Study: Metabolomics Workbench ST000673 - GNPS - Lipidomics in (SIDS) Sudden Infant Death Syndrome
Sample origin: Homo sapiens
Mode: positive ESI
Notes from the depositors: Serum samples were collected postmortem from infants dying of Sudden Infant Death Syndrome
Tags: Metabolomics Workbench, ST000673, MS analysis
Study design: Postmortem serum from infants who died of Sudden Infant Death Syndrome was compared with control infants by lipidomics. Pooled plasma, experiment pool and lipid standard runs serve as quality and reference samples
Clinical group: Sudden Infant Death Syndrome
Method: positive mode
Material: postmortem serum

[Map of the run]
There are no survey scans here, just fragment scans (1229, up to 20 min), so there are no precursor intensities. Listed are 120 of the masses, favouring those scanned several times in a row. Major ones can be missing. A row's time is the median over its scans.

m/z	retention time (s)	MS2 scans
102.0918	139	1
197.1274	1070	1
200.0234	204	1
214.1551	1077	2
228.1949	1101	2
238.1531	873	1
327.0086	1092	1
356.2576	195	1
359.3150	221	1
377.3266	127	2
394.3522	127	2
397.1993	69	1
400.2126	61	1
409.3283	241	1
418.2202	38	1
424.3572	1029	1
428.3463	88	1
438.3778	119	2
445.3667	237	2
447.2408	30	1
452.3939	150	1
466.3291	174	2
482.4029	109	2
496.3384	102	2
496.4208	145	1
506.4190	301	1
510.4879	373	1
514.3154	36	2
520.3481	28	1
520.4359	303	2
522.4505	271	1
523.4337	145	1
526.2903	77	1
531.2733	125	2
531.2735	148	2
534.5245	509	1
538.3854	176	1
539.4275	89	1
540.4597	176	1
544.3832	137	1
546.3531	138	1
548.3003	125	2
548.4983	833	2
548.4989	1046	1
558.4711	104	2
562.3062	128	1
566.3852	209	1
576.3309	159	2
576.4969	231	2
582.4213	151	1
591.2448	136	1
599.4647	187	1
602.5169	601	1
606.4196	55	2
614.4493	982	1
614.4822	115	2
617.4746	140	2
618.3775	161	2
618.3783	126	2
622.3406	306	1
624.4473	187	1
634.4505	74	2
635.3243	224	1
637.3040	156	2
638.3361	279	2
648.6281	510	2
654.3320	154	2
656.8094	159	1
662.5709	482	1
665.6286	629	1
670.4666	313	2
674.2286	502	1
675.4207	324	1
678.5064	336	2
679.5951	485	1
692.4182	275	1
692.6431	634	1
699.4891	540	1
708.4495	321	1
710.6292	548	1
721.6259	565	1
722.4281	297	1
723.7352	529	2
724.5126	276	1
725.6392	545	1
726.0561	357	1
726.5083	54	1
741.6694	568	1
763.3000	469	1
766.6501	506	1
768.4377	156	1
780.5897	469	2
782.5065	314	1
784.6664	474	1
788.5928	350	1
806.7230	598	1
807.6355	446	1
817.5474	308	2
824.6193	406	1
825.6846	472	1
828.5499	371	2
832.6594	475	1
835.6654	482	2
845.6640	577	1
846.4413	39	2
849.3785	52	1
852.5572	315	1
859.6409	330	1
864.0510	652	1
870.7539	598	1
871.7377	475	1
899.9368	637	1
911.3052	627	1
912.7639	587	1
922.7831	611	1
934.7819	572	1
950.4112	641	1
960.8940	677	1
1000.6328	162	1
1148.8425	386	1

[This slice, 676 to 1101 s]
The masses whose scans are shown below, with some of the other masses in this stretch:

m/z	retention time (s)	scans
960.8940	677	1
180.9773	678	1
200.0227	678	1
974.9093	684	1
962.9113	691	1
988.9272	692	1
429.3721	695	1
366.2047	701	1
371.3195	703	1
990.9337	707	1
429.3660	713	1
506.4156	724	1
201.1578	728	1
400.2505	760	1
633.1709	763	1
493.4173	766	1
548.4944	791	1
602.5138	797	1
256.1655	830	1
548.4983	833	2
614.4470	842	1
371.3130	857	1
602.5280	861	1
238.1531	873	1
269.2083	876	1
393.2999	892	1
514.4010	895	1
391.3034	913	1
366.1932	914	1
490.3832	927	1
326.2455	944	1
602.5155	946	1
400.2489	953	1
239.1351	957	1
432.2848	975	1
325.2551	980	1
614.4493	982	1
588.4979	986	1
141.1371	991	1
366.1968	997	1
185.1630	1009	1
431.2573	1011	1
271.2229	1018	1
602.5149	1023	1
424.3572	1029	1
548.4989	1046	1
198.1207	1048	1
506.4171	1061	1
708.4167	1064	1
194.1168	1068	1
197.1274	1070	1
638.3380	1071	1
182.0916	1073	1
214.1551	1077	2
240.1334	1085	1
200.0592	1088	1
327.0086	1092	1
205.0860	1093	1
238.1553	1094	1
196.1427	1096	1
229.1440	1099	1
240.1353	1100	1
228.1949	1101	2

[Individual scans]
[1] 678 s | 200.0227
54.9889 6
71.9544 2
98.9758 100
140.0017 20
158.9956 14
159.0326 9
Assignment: Reads as calcium adduct ion (CaC6H10NO4+). Confidence 0.80.

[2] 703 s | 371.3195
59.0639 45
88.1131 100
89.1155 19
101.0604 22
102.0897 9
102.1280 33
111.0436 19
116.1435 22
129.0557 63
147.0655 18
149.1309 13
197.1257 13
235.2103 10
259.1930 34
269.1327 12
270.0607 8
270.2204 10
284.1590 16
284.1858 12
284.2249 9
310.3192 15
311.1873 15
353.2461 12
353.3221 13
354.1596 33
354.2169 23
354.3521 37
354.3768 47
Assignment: By mass alone: 129.0557 C6H9O3+, 116.1435 C7H18N+, 102.1280 C6H16N+, 101.0604 C5H9O2+, 88.1131 C5H14N+.

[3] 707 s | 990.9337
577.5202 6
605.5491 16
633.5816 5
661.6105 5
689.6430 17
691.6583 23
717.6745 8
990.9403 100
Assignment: Tentative composition C63H124NO6+.
Assigned peaks:
  577.5202 C37H69O4+
  605.5491 C39H73O4+
  633.5816 C41H77O4+
  661.6105 C43H81O4+
  689.6430 C45H85O4+
  691.6583 C45H87O4+
  717.6745 C47H89O4+
  990.9403 C63H124NO6+ precursor

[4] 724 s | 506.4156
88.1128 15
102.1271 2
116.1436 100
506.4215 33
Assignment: By mass alone: 116.1436 C7H18N+, 88.1128 C5H14N+.

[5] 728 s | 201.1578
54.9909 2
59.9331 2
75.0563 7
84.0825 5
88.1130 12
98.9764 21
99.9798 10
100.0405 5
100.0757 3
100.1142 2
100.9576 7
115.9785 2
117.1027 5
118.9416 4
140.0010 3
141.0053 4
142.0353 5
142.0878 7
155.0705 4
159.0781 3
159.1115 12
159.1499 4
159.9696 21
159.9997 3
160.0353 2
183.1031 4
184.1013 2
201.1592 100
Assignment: Mass differences fit C3H6 to 159.1115. By mass alone: 159.1499 C8H19N2O+, 88.1130 C5H14N+.

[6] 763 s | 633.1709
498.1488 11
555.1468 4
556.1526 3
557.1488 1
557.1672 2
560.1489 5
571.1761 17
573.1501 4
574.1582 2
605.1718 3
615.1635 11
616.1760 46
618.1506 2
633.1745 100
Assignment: Formula only (level 4): ion C26H31F2N2O14+; adduct uncertain.
Assigned peaks:
  555.1468 C23H27N2O14+ (loss of C3H4F2)
  560.1489 C23H26F2N2O12+•
  615.1635 C26H29F2N2O13+ (loss of H2O)
  616.1760 C26H30F2N2O13+•
  633.1745 C26H31F2N2O14+ precursor

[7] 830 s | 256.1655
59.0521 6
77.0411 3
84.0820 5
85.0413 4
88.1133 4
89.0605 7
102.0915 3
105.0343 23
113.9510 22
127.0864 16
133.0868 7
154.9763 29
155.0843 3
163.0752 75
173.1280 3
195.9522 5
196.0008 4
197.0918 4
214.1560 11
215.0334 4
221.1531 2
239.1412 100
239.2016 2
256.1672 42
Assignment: Mass differences fit C2H2O to 214.1560. By mass alone: 133.0868 C6H13O3+, 89.0605 C4H9O2+.

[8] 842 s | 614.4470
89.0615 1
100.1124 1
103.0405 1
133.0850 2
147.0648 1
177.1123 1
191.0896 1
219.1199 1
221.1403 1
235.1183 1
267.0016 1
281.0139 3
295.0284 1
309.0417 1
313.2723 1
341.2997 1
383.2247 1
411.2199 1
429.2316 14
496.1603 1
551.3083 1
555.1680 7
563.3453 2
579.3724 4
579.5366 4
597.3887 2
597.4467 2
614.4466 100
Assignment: Tentative composition C30H64NO11+. This spectrum alone may not be enough to confirm it.

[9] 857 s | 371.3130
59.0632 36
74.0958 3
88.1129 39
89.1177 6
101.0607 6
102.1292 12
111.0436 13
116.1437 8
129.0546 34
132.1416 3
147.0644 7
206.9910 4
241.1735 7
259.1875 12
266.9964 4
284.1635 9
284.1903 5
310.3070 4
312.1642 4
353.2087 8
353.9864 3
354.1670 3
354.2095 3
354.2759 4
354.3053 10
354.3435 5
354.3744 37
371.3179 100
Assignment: By mass alone: 116.1437 C7H18N+, 101.0607 C5H9O2+, 88.1129 C5H14N+, 74.0958 C4H12N+.

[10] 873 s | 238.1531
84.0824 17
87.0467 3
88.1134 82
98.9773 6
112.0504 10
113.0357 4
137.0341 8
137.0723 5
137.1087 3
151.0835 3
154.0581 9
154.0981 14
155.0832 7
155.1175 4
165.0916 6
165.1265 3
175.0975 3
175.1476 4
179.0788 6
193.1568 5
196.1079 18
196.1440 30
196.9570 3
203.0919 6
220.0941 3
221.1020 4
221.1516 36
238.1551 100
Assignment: Mass differences fit C2H2O to 196.1440, C3H6 to 196.1079.

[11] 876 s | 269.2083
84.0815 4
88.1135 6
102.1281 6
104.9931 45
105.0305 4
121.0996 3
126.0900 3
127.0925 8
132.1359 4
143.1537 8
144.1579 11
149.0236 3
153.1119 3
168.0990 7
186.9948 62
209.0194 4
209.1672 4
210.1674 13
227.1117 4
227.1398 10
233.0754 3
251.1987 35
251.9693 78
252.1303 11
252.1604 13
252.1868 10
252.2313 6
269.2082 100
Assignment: Mass differences fit H2O to 251.1987. By mass alone: 102.1281 C6H16N+.

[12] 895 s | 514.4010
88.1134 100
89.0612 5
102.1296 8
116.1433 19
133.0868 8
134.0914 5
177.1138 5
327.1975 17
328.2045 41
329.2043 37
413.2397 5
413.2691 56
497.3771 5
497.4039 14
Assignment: By mass alone: 133.0868 C6H13O3+, 116.1433 C7H18N+.

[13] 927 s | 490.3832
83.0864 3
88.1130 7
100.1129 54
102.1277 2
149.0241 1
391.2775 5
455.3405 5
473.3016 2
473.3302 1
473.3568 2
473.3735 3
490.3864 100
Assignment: By mass alone: 100.1129 C6H14N+, 88.1130 C5H14N+, 83.0864 C6H11+.

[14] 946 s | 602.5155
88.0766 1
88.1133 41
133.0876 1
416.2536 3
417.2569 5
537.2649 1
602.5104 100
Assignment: By mass alone: 88.1133 C5H14N+. Ranked ion formulas (unconfirmed): C38H68NO4+ 0.26.

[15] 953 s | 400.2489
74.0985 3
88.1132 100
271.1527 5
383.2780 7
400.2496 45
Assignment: By mass alone: 88.1132 C5H14N+. Ranked ion formulas (unconfirmed): C21H38NO4S+ 0.38.

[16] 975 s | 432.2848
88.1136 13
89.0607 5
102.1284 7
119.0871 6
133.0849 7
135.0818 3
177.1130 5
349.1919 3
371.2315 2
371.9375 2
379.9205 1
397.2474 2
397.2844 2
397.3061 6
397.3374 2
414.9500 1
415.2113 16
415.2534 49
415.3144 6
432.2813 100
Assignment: By mass alone: 102.1284 C6H16N+, 89.0607 C4H9O2+.

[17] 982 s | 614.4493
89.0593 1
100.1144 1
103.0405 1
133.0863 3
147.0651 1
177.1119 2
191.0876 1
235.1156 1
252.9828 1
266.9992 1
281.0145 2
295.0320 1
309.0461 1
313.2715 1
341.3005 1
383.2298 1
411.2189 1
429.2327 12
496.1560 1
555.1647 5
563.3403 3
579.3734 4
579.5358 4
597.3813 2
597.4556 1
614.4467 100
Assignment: Tentatively CCCCCCCCCCCCOCCOCCOCCOCCOCCOCCOCCOCCOCC(=O)O or a related isomer (C30H60O11, [M+NH4]+).

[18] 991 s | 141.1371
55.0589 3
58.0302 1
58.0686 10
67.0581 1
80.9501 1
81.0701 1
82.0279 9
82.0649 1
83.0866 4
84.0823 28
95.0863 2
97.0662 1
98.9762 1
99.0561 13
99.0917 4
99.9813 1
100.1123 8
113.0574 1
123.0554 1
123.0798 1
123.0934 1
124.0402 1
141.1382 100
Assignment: By mass alone: 100.1123 C6H14N+, 99.0917 C5H11N2+.

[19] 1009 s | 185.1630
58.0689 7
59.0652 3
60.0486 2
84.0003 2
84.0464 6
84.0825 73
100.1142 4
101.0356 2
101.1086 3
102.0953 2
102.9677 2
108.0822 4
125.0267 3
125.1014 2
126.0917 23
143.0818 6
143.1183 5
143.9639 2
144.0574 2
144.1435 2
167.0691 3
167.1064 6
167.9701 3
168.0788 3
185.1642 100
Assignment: Tentative composition C10H21N2O+. This spectrum alone may not be enough to confirm it.

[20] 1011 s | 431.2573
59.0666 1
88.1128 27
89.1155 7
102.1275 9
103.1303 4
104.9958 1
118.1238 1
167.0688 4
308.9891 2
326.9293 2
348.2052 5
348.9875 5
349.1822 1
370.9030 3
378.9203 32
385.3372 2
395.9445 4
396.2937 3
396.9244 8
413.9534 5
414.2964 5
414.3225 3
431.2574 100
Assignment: By mass alone: 102.1275 C6H16N+, 88.1128 C5H14N+.

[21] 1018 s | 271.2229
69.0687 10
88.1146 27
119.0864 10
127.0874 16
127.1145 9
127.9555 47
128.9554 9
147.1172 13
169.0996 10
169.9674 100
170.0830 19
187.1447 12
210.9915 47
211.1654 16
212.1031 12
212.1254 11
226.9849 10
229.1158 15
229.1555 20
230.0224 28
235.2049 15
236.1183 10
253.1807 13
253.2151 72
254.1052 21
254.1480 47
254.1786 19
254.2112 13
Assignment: No annotation.

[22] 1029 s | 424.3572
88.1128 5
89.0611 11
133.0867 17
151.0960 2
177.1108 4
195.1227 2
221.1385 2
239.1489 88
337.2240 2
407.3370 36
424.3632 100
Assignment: By mass alone: 133.0867 C6H13O3+, 88.1128 C5H14N+. Often a marker: 133.0867 (polyethylene glycol unit); isomers are possible.

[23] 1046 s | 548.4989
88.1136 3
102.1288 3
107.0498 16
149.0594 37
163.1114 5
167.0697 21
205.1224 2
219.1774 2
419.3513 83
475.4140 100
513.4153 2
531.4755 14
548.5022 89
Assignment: Likely Irganox 1076, CCCCCCCCCCCCCCCCCCOC(=O)CCc1cc(C(C)(C)C)c(O)c(C(C)(C)C)c1 or a close isomer (C35H62O3, [M+NH4]+). Confidence 0.87. Likely class: Fatty Acyls.
Assigned peaks:
  107.0498 C7H7O+
  149.0594 C9H9O2+
  163.1114 C11H15O+
  167.0697 C9H11O3+
  419.3513 C27H47O3+
  475.4140 C31H55O3+ (loss of C4H11N)
  531.4755 C35H63O3+ (loss of NH3)
  548.5022 C35H66NO3+ precursor
Chance of each structure for C35H62O3 [M+NH4]+:
  0.39 Irganox 1076, CCCCCCCCCCCCCCCCCCOC(=O)CCc1cc(C(C)(C)C)c(O)c(C(C)(C)C)c1
  0.03 octadecyl 3-(2,3-ditert-butyl-4-hydroxyphenyl)propanoate, CCCCCCCCCCCCCCCCCCOC(=O)CCc1ccc(O)c(C(C)(C)C)c1C(C)(C)C
  0.58 not listed

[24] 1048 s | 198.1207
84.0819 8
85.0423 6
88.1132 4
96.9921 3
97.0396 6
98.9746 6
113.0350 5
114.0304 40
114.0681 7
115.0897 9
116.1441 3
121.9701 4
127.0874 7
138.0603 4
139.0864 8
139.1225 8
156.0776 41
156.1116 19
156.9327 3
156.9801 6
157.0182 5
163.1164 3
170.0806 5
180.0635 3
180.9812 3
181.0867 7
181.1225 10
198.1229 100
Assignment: Mass differences fit C2H2O to 156.1116. By mass alone: 88.1132 C5H14N+, 84.0819 C5H10N+. Often a marker: 84.0819 (lysine or pipecolate immonium); isomers are possible.

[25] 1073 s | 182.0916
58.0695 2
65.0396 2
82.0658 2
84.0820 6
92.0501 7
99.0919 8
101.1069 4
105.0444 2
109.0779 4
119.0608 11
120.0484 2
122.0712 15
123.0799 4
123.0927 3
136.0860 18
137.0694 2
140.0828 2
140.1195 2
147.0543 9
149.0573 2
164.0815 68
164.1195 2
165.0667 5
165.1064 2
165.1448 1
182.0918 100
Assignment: Ion C8H12N3O2+, likely [M+H]+ of C8H11N3O2; structure open. Confidence 0.91.
Assigned peaks:
  84.0820 C5H10N+ (loss of C3H2N2O2)
  92.0501 C6H6N+ (loss of C2H6N2O2)
  99.0919 C5H11N2+ (loss of C3HNO2)
  119.0608 C7H7N2+ (loss of CH5NO2)
  122.0712 C6H8N3+ (loss of C2H4O2)
  136.0860 C7H10N3+ (loss of CH2O2)
  147.0543 C8H7N2O+ (loss of H2O + NH3)
  164.0815 C8H10N3O+ (loss of H2O)
  165.0667 C8H9N2O2+ (loss of NH3)
  182.0918 C8H12N3O2+ precursor

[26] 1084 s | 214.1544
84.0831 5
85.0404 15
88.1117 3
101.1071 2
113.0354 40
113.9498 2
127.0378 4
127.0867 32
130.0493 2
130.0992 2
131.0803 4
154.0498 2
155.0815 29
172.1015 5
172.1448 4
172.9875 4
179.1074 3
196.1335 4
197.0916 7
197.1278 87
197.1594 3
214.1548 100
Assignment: Tentative composition C10H20N3O2+. Confidence 0.74.
Assigned peaks:
  85.0404 C3H5N2O+
  113.0354 C4H5N2O2+
  127.0867 C6H11N2O+ (loss of C4H9NO)
  155.0815 C7H11N2O2+ (loss of C3H9N)
  172.1448 C8H18N3O+ (loss of C2H2O)
  197.1278 C10H17N2O2+ (loss of NH3)
  214.1548 C10H20N3O2+ precursor

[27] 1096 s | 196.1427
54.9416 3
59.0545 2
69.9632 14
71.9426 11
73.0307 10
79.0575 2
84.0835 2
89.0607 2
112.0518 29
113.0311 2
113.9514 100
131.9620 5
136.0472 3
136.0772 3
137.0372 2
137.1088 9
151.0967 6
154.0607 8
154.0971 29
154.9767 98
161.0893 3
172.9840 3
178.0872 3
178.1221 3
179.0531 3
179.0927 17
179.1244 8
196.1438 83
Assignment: Mass differences fit C3H6 to 154.0971. By mass alone: 154.0971 C7H12N3O+.

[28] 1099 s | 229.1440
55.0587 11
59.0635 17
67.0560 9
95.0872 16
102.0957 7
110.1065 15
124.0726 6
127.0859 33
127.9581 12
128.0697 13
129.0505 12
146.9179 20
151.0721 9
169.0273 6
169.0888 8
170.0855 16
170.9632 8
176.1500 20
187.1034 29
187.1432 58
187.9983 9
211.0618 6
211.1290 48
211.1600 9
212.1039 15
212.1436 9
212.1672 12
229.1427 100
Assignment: No confident match or formula.

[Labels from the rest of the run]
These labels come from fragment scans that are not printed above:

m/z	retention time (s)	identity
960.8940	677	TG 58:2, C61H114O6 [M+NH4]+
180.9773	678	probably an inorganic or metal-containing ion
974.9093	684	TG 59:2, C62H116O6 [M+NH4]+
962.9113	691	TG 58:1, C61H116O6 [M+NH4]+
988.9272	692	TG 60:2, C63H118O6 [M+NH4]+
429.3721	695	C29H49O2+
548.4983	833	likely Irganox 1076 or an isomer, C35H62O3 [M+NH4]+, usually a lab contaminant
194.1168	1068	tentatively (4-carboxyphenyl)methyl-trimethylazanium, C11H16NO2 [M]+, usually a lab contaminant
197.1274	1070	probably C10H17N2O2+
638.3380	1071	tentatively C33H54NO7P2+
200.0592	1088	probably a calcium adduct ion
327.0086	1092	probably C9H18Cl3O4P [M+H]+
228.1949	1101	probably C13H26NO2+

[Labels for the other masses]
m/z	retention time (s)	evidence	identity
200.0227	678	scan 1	probably a calcium adduct ion
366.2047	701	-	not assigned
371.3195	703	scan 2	not assigned
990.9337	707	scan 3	tentatively C63H124NO6+
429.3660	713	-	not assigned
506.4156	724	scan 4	not assigned
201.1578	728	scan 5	not assigned
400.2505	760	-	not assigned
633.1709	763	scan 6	C26H31F2N2O14+
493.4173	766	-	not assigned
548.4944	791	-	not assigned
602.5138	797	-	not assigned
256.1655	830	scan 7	not assigned
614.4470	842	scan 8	tentatively C30H64NO11+
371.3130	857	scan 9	not assigned
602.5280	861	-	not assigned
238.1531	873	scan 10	not assigned
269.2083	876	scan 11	not assigned
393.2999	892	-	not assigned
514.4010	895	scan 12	not assigned
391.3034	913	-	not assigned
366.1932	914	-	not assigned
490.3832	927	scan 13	not assigned
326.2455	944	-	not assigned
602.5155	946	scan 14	not assigned
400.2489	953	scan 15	not assigned
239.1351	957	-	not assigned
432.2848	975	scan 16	not assigned
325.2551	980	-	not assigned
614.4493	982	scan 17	tentatively CCCCCCCCCCCCOCCOCCOCCOCCOCCOCCOCCOCCOCC(=O)O or an isomer, C30H60O11 [M+NH4]+, usually a lab contaminant
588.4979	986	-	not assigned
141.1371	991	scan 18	not assigned
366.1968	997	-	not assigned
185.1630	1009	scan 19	tentatively C10H21N2O+
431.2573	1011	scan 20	not assigned
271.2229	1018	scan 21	not assigned
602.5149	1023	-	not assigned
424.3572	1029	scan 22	not assigned
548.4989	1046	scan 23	likely Irganox 1076 or an isomer, C35H62O3 [M+NH4]+, usually a lab contaminant
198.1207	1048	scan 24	not assigned
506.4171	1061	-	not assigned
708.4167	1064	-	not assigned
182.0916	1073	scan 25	probably C8H11N3O2 [M+H]+
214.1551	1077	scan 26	tentatively C10H20N3O2+
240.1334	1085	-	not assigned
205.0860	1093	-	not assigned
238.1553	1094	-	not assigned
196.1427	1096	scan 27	not assigned
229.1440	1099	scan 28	not assigned
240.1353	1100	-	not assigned